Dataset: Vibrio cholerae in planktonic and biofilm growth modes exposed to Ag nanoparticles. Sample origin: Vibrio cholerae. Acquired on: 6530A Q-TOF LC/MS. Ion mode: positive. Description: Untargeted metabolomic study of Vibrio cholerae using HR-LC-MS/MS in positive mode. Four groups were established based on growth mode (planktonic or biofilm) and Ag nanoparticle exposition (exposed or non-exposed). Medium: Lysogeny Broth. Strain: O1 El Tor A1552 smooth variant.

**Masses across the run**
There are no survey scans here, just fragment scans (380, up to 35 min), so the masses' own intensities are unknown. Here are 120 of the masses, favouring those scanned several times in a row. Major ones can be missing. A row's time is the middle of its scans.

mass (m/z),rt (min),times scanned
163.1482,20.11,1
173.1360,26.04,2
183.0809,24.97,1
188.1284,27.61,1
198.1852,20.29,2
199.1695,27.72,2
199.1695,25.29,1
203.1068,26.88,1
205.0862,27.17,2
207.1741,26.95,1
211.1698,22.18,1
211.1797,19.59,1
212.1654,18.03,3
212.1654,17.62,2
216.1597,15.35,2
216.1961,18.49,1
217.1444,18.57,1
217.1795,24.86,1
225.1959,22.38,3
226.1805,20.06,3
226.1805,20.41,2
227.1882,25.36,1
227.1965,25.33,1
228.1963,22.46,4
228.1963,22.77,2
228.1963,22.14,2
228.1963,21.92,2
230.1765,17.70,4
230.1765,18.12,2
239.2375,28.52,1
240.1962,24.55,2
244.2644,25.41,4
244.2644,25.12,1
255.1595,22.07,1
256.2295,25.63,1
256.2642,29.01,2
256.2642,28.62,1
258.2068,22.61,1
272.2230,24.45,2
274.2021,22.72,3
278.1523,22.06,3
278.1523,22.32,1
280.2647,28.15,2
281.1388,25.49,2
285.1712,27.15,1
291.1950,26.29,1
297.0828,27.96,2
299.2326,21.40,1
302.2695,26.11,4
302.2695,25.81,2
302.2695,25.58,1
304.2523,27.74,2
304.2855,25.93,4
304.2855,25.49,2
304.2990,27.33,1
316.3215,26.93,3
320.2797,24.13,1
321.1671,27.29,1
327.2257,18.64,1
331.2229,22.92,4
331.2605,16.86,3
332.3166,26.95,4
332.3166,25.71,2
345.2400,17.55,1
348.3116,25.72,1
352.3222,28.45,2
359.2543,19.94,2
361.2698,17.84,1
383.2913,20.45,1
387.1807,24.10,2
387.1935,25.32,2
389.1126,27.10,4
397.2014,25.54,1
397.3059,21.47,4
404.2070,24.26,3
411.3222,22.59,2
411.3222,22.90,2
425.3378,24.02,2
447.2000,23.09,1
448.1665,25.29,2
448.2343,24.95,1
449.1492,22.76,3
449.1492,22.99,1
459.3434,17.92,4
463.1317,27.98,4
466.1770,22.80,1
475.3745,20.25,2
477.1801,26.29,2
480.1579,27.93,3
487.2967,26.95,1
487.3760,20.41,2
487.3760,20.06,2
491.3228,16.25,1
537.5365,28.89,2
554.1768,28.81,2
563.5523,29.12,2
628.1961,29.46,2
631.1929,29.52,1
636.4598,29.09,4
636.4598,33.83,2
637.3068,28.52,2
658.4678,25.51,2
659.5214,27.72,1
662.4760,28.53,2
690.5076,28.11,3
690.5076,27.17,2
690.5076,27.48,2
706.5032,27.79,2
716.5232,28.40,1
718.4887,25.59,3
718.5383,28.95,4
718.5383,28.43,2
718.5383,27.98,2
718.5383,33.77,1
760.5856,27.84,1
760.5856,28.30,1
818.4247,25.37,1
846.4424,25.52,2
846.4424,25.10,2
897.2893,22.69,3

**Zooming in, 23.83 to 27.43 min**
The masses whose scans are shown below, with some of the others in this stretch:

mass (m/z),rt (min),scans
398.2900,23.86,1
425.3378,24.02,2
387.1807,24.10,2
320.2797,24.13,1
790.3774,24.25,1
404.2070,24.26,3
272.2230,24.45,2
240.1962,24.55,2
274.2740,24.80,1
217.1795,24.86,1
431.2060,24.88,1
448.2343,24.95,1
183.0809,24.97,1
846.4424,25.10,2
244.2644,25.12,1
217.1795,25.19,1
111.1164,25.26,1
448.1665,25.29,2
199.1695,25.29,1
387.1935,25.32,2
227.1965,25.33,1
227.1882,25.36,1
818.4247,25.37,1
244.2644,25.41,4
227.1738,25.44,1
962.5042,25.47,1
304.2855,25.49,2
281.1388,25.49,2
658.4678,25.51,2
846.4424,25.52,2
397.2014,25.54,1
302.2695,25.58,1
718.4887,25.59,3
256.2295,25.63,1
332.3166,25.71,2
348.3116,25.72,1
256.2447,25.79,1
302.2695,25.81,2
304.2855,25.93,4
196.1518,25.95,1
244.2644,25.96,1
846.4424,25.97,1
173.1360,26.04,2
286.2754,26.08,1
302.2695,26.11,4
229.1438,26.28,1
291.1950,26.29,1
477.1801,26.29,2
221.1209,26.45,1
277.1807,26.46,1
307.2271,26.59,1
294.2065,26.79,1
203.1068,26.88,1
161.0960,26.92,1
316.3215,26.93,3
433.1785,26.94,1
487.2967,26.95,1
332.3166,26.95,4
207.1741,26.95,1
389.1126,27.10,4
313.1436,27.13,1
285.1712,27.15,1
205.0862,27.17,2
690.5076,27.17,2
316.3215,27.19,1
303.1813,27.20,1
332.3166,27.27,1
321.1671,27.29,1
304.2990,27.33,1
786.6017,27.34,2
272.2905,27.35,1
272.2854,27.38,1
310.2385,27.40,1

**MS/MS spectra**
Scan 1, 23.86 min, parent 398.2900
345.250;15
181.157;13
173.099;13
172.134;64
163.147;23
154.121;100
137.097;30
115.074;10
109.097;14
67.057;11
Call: Ion C22H40NO5+, likely [M+H]+ of C22H39NO5; structure open. (p = 0.93). Likely class: Fatty Acyls.
Fragment ions: 181.157 C12H21O+; 163.147 C12H19+; 154.121 C9H16NO+; 115.074 C6H11O2+
Ranked candidates for C22H39NO5 [M+H]+: 0.10 O=C(O)CCCCCCCCCCCC(=O)NCC1(CC(=O)O)CCCCC1 (in silico); 0.90 not listed

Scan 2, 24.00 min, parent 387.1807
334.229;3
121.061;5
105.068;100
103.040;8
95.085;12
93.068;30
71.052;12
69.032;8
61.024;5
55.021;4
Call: The ion is C22H27O6+. A better scan would help confirm this. Much of the strong signal is not assigned to this ion.

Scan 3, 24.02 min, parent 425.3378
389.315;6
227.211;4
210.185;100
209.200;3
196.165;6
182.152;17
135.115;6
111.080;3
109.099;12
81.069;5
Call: The ion is C24H45N2O4+. (p = 0.91).
Fragment ions: 389.315 C24H41N2O2+; 210.185 C13H24NO+; 182.152 C11H20NO+; 135.115 C10H15+; 81.069 C6H9+

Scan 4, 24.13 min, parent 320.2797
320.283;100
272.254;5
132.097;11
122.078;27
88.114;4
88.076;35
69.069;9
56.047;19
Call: Low-mass fragments fit 88.076 C4H10NO+, 69.069 C5H9+. Formula: undetermined. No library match.

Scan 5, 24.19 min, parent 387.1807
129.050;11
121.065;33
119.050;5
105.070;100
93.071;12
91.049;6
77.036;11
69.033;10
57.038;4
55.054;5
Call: Ion C22H27O6+, likely [M+H]+ of C22H26O6; structure open. A better scan would help confirm this. (p = 0.85).
Fragment ions: 121.065 C8H9O+; 105.070 C8H9+; 69.033 C4H5O+; 55.054 C4H7+
Ranked candidates for C22H26O6 [M+H]+: 0.46 Cc1ccc(C2OC3COC(c4ccc(C)cc4)OC3C(C(O)CO)O2)cc1; 0.05 Cc1ccc(C2OCC(C3OC(c4ccc(C)cc4)OC3C(O)CO)O2)cc1; 0.03 Cc1ccc(C2OCC(C(O)C(O)C3COC(c4ccc(C)cc4)O3)O2)cc1; 0.46 not listed

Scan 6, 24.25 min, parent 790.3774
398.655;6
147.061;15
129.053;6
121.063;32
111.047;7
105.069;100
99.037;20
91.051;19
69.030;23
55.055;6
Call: Tentative composition C44H56NO12+. This ion alone may not settle the call. (p = 0.78).
Fragment ions: 129.053 C6H9O3+; 121.063 C8H9O+; 105.069 C8H9+; 55.055 C4H7+

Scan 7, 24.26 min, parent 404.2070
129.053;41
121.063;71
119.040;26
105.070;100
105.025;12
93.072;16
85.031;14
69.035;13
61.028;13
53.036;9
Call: Tentative composition C22H30NO6+. This ion alone may not settle the call. (p = 0.89).
Fragment ions: 129.053 C6H9O3+; 121.063 C8H9O+; 105.070 C8H9+; 61.028 C2H5O2+

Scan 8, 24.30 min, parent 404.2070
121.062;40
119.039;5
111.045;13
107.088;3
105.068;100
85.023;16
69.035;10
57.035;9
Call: Tentative composition C22H30NO6+. This ion alone may not settle the call. (p = 0.74).
Fragment ions: 111.045 C6H7O2+; 105.068 C8H9+

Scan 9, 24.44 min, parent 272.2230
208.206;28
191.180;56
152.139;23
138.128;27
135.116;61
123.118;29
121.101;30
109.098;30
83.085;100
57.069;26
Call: The ion is C15H30NO3+. A better scan would help confirm this. (p = 0.97).
Fragment ions: 208.206 C14H26N+; 191.180 C14H23+; 138.128 C9H16N+; 135.116 C10H15+; 121.101 C9H13+; 83.085 C6H11+; 57.069 C4H9+

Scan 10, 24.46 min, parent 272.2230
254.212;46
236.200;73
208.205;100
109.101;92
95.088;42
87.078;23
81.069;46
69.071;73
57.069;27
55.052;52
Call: Ion C15H30NO3+, likely [M+H]+ of C15H29NO3; structure open. (p = 0.92).
Fragment ions: 254.212 C15H28NO2+; 236.200 C15H26NO+; 208.205 C14H26N+; 109.101 C8H13+; 81.069 C6H9+; 69.071 C5H9+; 57.069 C4H9+

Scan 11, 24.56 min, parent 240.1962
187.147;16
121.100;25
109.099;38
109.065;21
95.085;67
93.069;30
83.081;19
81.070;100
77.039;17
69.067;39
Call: The ion is C14H26NO2+. (p = 1.00).
Fragment ions: 187.147 C14H19+; 121.100 C9H13+; 109.065 C7H9O+; 95.085 C7H11+; 93.069 C7H9+; 81.070 C6H9+; 77.039 C6H5+

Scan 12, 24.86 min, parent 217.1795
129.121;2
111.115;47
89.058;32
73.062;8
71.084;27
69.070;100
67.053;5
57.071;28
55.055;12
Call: The ion is C12H25O3+. A better scan would help confirm this.

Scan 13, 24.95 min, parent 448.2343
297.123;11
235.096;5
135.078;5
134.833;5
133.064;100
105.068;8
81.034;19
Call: Ion C24H34NO7+, likely [M+NH4]+ of C24H30O7; structure open. (p = 0.95).
Fragment ions: 235.096 C13H15O4+; 133.064 C9H9O+; 81.034 C5H5O+

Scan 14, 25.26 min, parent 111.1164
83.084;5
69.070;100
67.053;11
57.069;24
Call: The ion is C8H15+. (p = 0.97).
Fragment ions: 83.084 C6H11+; 69.070 C5H9+; 57.069 C4H9+

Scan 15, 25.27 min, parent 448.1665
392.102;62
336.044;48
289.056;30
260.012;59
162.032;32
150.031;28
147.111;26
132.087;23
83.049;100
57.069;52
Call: Losses from the precursor: C4H8 to 392.102. Low-mass fragments fit 147.111 C6H15N2O2+, 57.069 C4H9+. Candidate ion formulas, none certain: C20H26N5O5S+ 0.15. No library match.

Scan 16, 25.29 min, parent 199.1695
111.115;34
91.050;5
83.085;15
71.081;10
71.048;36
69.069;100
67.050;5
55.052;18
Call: The ion is C12H23O2+. (p = 1.00).
Fragment ions: 111.115 C8H15+; 83.085 C6H11+; 71.048 C4H7O+; 69.069 C5H9+

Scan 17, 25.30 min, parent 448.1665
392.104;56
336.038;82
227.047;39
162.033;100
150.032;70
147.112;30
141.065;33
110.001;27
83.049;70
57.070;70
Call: Losses from the precursor: C4H8 to 392.104. Low-mass fragments fit 57.070 C4H9+. Formula: undetermined. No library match.

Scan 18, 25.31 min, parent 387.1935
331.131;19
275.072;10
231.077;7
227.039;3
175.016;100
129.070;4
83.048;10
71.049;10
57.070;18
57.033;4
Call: Losses from the precursor: C4H8 to 331.131. Low-mass fragments fit 57.070 C4H9+. Candidate ion formulas, none certain: C24H28NaO3+ 0.10. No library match.

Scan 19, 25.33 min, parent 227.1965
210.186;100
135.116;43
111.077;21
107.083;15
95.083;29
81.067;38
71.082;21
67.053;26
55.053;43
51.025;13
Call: Formula: undetermined. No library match.

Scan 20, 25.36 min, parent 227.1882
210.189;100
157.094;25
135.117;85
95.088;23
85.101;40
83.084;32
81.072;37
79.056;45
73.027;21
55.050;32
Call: Formula: undetermined. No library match.

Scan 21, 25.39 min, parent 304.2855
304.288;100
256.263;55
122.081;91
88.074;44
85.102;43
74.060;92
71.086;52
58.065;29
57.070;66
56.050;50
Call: Candidate ion formulas, none certain: C17H38NO3+ 0.90. If right, neutral C17H37NO3, [M+H]+. Under C17H38NO3+: fragment formulas: 256.263 C16H34NO+, 122.081 C4H12NO3+, 88.074 C4H10NO+, 85.102 C6H13+, 74.060 C3H8NO+, 71.086 C5H11+, 58.065 C3H8N+, 57.070 C4H9+, 56.050 C3H6N+. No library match.

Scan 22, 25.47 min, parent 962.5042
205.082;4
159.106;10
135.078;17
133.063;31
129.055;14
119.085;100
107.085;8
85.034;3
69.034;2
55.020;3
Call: Low-mass fragments fit 119.085 C9H11+, 107.085 C8H11+. Formula: undetermined. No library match.

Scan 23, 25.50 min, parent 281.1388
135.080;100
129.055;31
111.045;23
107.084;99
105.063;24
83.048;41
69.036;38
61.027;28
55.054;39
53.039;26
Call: The ion is C15H21O5+. (p = 1.00).
Fragment ions: 135.080 C9H11O+; 129.055 C6H9O3+; 111.045 C6H7O2+; 107.084 C8H11+; 83.048 C5H7O+; 61.027 C2H5O2+; 55.054 C4H7+; 53.039 C4H5+
Ranked candidates for C15H22O6 [M+H-H2O]+: 0.18 Cc1ccc(C2OC(CO)C(O)C(C(O)CO)O2)cc1C; 0.08 Cc1ccc(C2OCC(O)C(C(O)C(O)CO)O2)cc1C; 0.74 not listed

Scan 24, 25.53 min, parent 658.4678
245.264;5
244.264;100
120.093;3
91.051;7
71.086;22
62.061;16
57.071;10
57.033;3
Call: Low-mass fragments fit 71.086 C5H11+, 62.061 C2H8NO+, 57.071 C4H9+. Candidate ion formulas, none certain: C37H65NNaO7+ 0.15. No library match.

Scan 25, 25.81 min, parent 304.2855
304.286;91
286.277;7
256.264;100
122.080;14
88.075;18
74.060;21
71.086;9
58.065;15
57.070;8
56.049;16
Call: The ion is C17H38NO3+. (p = 0.98). Likely class: Organonitrogen compounds.
Fragment ions: 304.286 C17H38NO3+ precursor; 256.264 C16H34NO+; 122.080 C4H12NO3+; 88.075 C4H10NO+; 74.060 C3H8NO+; 71.086 C5H11+; 58.065 C3H8N+; 57.070 C4H9+; 56.049 C3H6N+
Ranked candidates for C17H37NO3 [M+H]+: 0.52 N,N-bis(2-hydroxyethyl)tridecan-1-amine oxide, CCCCCCCCCCCCC[N+]([O-])(CCO)CCO; 0.48 not listed

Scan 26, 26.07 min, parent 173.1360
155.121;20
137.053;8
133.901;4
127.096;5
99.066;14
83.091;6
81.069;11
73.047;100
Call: Reads as siloxane background ion. (p = 0.95)

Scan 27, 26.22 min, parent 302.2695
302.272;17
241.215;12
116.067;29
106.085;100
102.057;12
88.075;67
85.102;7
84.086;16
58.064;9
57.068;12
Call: Ion C17H36NO3+, likely [M+H]+ of C17H35NO3; structure open. (p = 0.94). Likely class: Fatty Acyls.
Fragment ions: 241.215 C15H29O2+; 106.085 C4H12NO2+; 88.075 C4H10NO+; 85.102 C6H13+; 58.064 C3H8N+
Ranked candidates for C17H35NO3 [M+H]+: 0.48 N,N-bis(2-hydroxyethyl)tridecanamide, CCCCCCCCCCCCC(=O)N(CCO)CCO; 0.06 2-(2-hydroxyethylamino)ethyl tridecanoate, CCCCCCCCCCCCC(=O)OCCNCCO; 0.46 not listed

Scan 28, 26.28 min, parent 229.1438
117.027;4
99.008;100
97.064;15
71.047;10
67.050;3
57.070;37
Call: Ion C12H21O4+, likely [M+H]+ of C12H20O4; structure open. (p = 0.95). Likely class: Fatty Acyls.
Fragment ions: 99.008 C4H3O3+; 97.064 C6H9O+; 57.070 C4H9+

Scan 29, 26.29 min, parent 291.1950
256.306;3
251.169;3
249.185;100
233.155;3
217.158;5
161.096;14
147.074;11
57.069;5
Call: The ion is C18H27O3+. (p = 0.98).
Fragment ions: 249.185 C16H25O2+; 217.158 C15H21O+; 161.096 C11H13O+; 57.069 C4H9+

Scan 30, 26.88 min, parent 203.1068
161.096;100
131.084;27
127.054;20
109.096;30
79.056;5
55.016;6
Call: Ion C13H15O2+, likely [M+H]+ of C13H14O2; structure open. (p = 0.91).
Fragment ions: 161.096 C11H13O+; 127.054 C10H7+

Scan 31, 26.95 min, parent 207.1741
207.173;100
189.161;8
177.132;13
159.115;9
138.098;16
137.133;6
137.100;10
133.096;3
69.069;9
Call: Tentative composition C14H23O+.

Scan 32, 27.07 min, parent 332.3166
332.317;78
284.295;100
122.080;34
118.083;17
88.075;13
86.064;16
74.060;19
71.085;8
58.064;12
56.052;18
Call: The ion is C19H42NO3+. (p = 0.97). Likely class: Organonitrogen compounds.
Fragment ions: 332.317 C19H42NO3+ precursor; 284.295 C18H38NO+; 122.080 C4H12NO3+; 88.075 C4H10NO+; 74.060 C3H8NO+; 71.085 C5H11+; 58.064 C3H8N+
Ranked candidates for C19H42NO3 [M]+: 0.14 CCCCCCCCCCCCCCC[N+](O)(CCO)CCO (in silico); 0.86 not listed

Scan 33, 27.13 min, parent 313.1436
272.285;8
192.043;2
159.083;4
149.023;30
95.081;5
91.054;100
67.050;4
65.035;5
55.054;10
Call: Likely Benzyl butyl phthalate, CCCCOC(=O)c1ccccc1C(=O)OCc1ccccc1 or a close isomer (C19H20O4, [M+H]+). (p = 0.83). Likely class: Benzene and substituted derivatives.
Fragment ions: 149.023 C8H5O3+; 91.054 C7H7+; 55.054 C4H7+

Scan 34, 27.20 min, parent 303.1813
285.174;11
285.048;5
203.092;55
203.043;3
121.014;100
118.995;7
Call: Candidate ion formulas, none certain: C16H23N4O2+ 0.38. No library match.

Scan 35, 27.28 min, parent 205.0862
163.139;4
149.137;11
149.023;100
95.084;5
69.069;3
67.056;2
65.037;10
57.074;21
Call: Likely Monobutyl phthalate, CCCCOC(=O)c1ccccc1C(=O)O (C12H14O4, [M+H-H2O]+). (p = 0.76). Likely class: Benzene and substituted derivatives. A better scan would help confirm this.
Fragment ions: 149.023 C8H5O3+ (*C(=O)c1ccccc1C(=O)O)
Ranked candidates for C12H14O4 [M+H-H2O]+: 0.76 Monobutyl phthalate, CCCCOC(=O)c1ccccc1C(=O)O; 0.24 not listed

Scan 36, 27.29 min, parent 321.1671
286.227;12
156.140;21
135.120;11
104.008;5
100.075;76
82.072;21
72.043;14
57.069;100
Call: Low-mass fragments fit 72.043 C3H6NO+, 57.069 C4H9+. Candidate ion formulas, none certain: C13H25N2O7+ 0.11. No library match.

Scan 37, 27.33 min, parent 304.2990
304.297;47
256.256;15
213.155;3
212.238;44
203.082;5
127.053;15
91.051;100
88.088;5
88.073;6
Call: Tentative composition C21H38N+. Much of the strong signal is not assigned to this ion.

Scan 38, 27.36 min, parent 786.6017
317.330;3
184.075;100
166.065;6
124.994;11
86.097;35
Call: The ion is C44H85NO8P+. (p = 1.00). Likely class: Glycerophospholipids.
Fragment ions: 184.075 C12H10NO+; 166.065 C12H8N+; 86.097 C5H12N+

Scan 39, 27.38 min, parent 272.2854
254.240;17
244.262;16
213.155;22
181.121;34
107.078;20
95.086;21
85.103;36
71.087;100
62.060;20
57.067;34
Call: Low-mass fragments fit 62.060 C2H8NO+. Formula: undetermined. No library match.

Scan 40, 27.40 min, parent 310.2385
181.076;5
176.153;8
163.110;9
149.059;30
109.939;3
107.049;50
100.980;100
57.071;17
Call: Tentative composition C18H32NO3+. Much of the strong signal is not assigned to this ion.

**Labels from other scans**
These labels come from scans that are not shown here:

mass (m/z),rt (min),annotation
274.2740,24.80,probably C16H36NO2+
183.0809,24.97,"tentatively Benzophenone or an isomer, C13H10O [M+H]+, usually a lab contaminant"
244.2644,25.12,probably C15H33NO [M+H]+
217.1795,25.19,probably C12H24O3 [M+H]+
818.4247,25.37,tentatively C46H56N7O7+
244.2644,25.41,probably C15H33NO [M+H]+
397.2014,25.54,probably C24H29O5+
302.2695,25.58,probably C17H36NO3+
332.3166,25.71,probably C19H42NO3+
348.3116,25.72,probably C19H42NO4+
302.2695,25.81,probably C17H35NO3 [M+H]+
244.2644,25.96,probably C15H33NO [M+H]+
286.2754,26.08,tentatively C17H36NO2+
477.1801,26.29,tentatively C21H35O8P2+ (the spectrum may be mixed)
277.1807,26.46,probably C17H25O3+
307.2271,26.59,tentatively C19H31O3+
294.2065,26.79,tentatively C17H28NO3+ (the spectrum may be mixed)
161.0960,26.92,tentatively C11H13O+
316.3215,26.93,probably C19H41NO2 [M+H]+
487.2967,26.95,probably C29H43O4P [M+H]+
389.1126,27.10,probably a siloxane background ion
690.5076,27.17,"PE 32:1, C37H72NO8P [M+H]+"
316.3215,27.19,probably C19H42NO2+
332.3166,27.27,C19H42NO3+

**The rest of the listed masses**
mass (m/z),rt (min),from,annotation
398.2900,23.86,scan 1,probably C22H39NO5 [M+H]+
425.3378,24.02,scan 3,C24H45N2O4+
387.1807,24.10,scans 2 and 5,probably C22H26O6 [M+H]+
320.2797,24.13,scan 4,unknown
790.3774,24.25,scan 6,tentatively C44H56NO12+
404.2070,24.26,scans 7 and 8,tentatively C22H30NO6+
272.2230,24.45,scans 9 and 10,probably C15H29NO3 [M+H]+
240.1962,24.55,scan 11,C14H26NO2+
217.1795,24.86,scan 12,probably C12H25O3+
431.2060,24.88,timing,probably [M+H]+ of the molecule that gives 448.2343 (C24H30O7)
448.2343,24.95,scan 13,probably C24H30O7 [M+NH4]+
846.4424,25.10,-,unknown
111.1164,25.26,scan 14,C8H15+
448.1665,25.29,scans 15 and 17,unknown
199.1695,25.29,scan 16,C12H23O2+
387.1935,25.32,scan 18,unknown
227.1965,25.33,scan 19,unknown
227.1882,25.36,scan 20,unknown
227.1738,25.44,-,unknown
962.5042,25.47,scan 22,unknown
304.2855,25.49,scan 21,unknown
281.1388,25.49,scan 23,C15H21O5+
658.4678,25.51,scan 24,unknown
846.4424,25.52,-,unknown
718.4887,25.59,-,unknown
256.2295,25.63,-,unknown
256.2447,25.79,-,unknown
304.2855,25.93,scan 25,C17H38NO3+
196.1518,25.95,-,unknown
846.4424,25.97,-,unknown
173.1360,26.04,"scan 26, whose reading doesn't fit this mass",unknown
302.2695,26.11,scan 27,probably C17H35NO3 [M+H]+
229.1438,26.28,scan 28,probably C12H20O4 [M+H]+
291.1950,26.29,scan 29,C18H27O3+
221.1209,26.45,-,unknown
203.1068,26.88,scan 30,probably C13H14O2 [M+H]+
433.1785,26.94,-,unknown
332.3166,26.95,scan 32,C19H42NO3+
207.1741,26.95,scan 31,tentatively C14H23O+
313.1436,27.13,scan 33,"likely Benzyl butyl phthalate or an isomer, C19H20O4 [M+H]+, usually a lab contaminant"
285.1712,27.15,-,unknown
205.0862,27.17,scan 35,"likely Monobutyl phthalate, C12H14O4 [M+H-H2O]+, usually a lab contaminant"
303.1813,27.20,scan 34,unknown
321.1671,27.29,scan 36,unknown
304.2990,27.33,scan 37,tentatively C21H38N+ (the spectrum may be mixed)
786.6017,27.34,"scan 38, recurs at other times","C44H85NO8P+ (perhaps background, or a peak's tail)"
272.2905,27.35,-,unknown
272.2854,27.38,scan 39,unknown
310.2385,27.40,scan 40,tentatively C18H32NO3+ (the spectrum may be mixed)

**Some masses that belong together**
- At 24.95 min, 2 masses probably come from one molecule, C24H30O7: 448.2343 [M+NH4]+ and 431.2060 [M+H]+.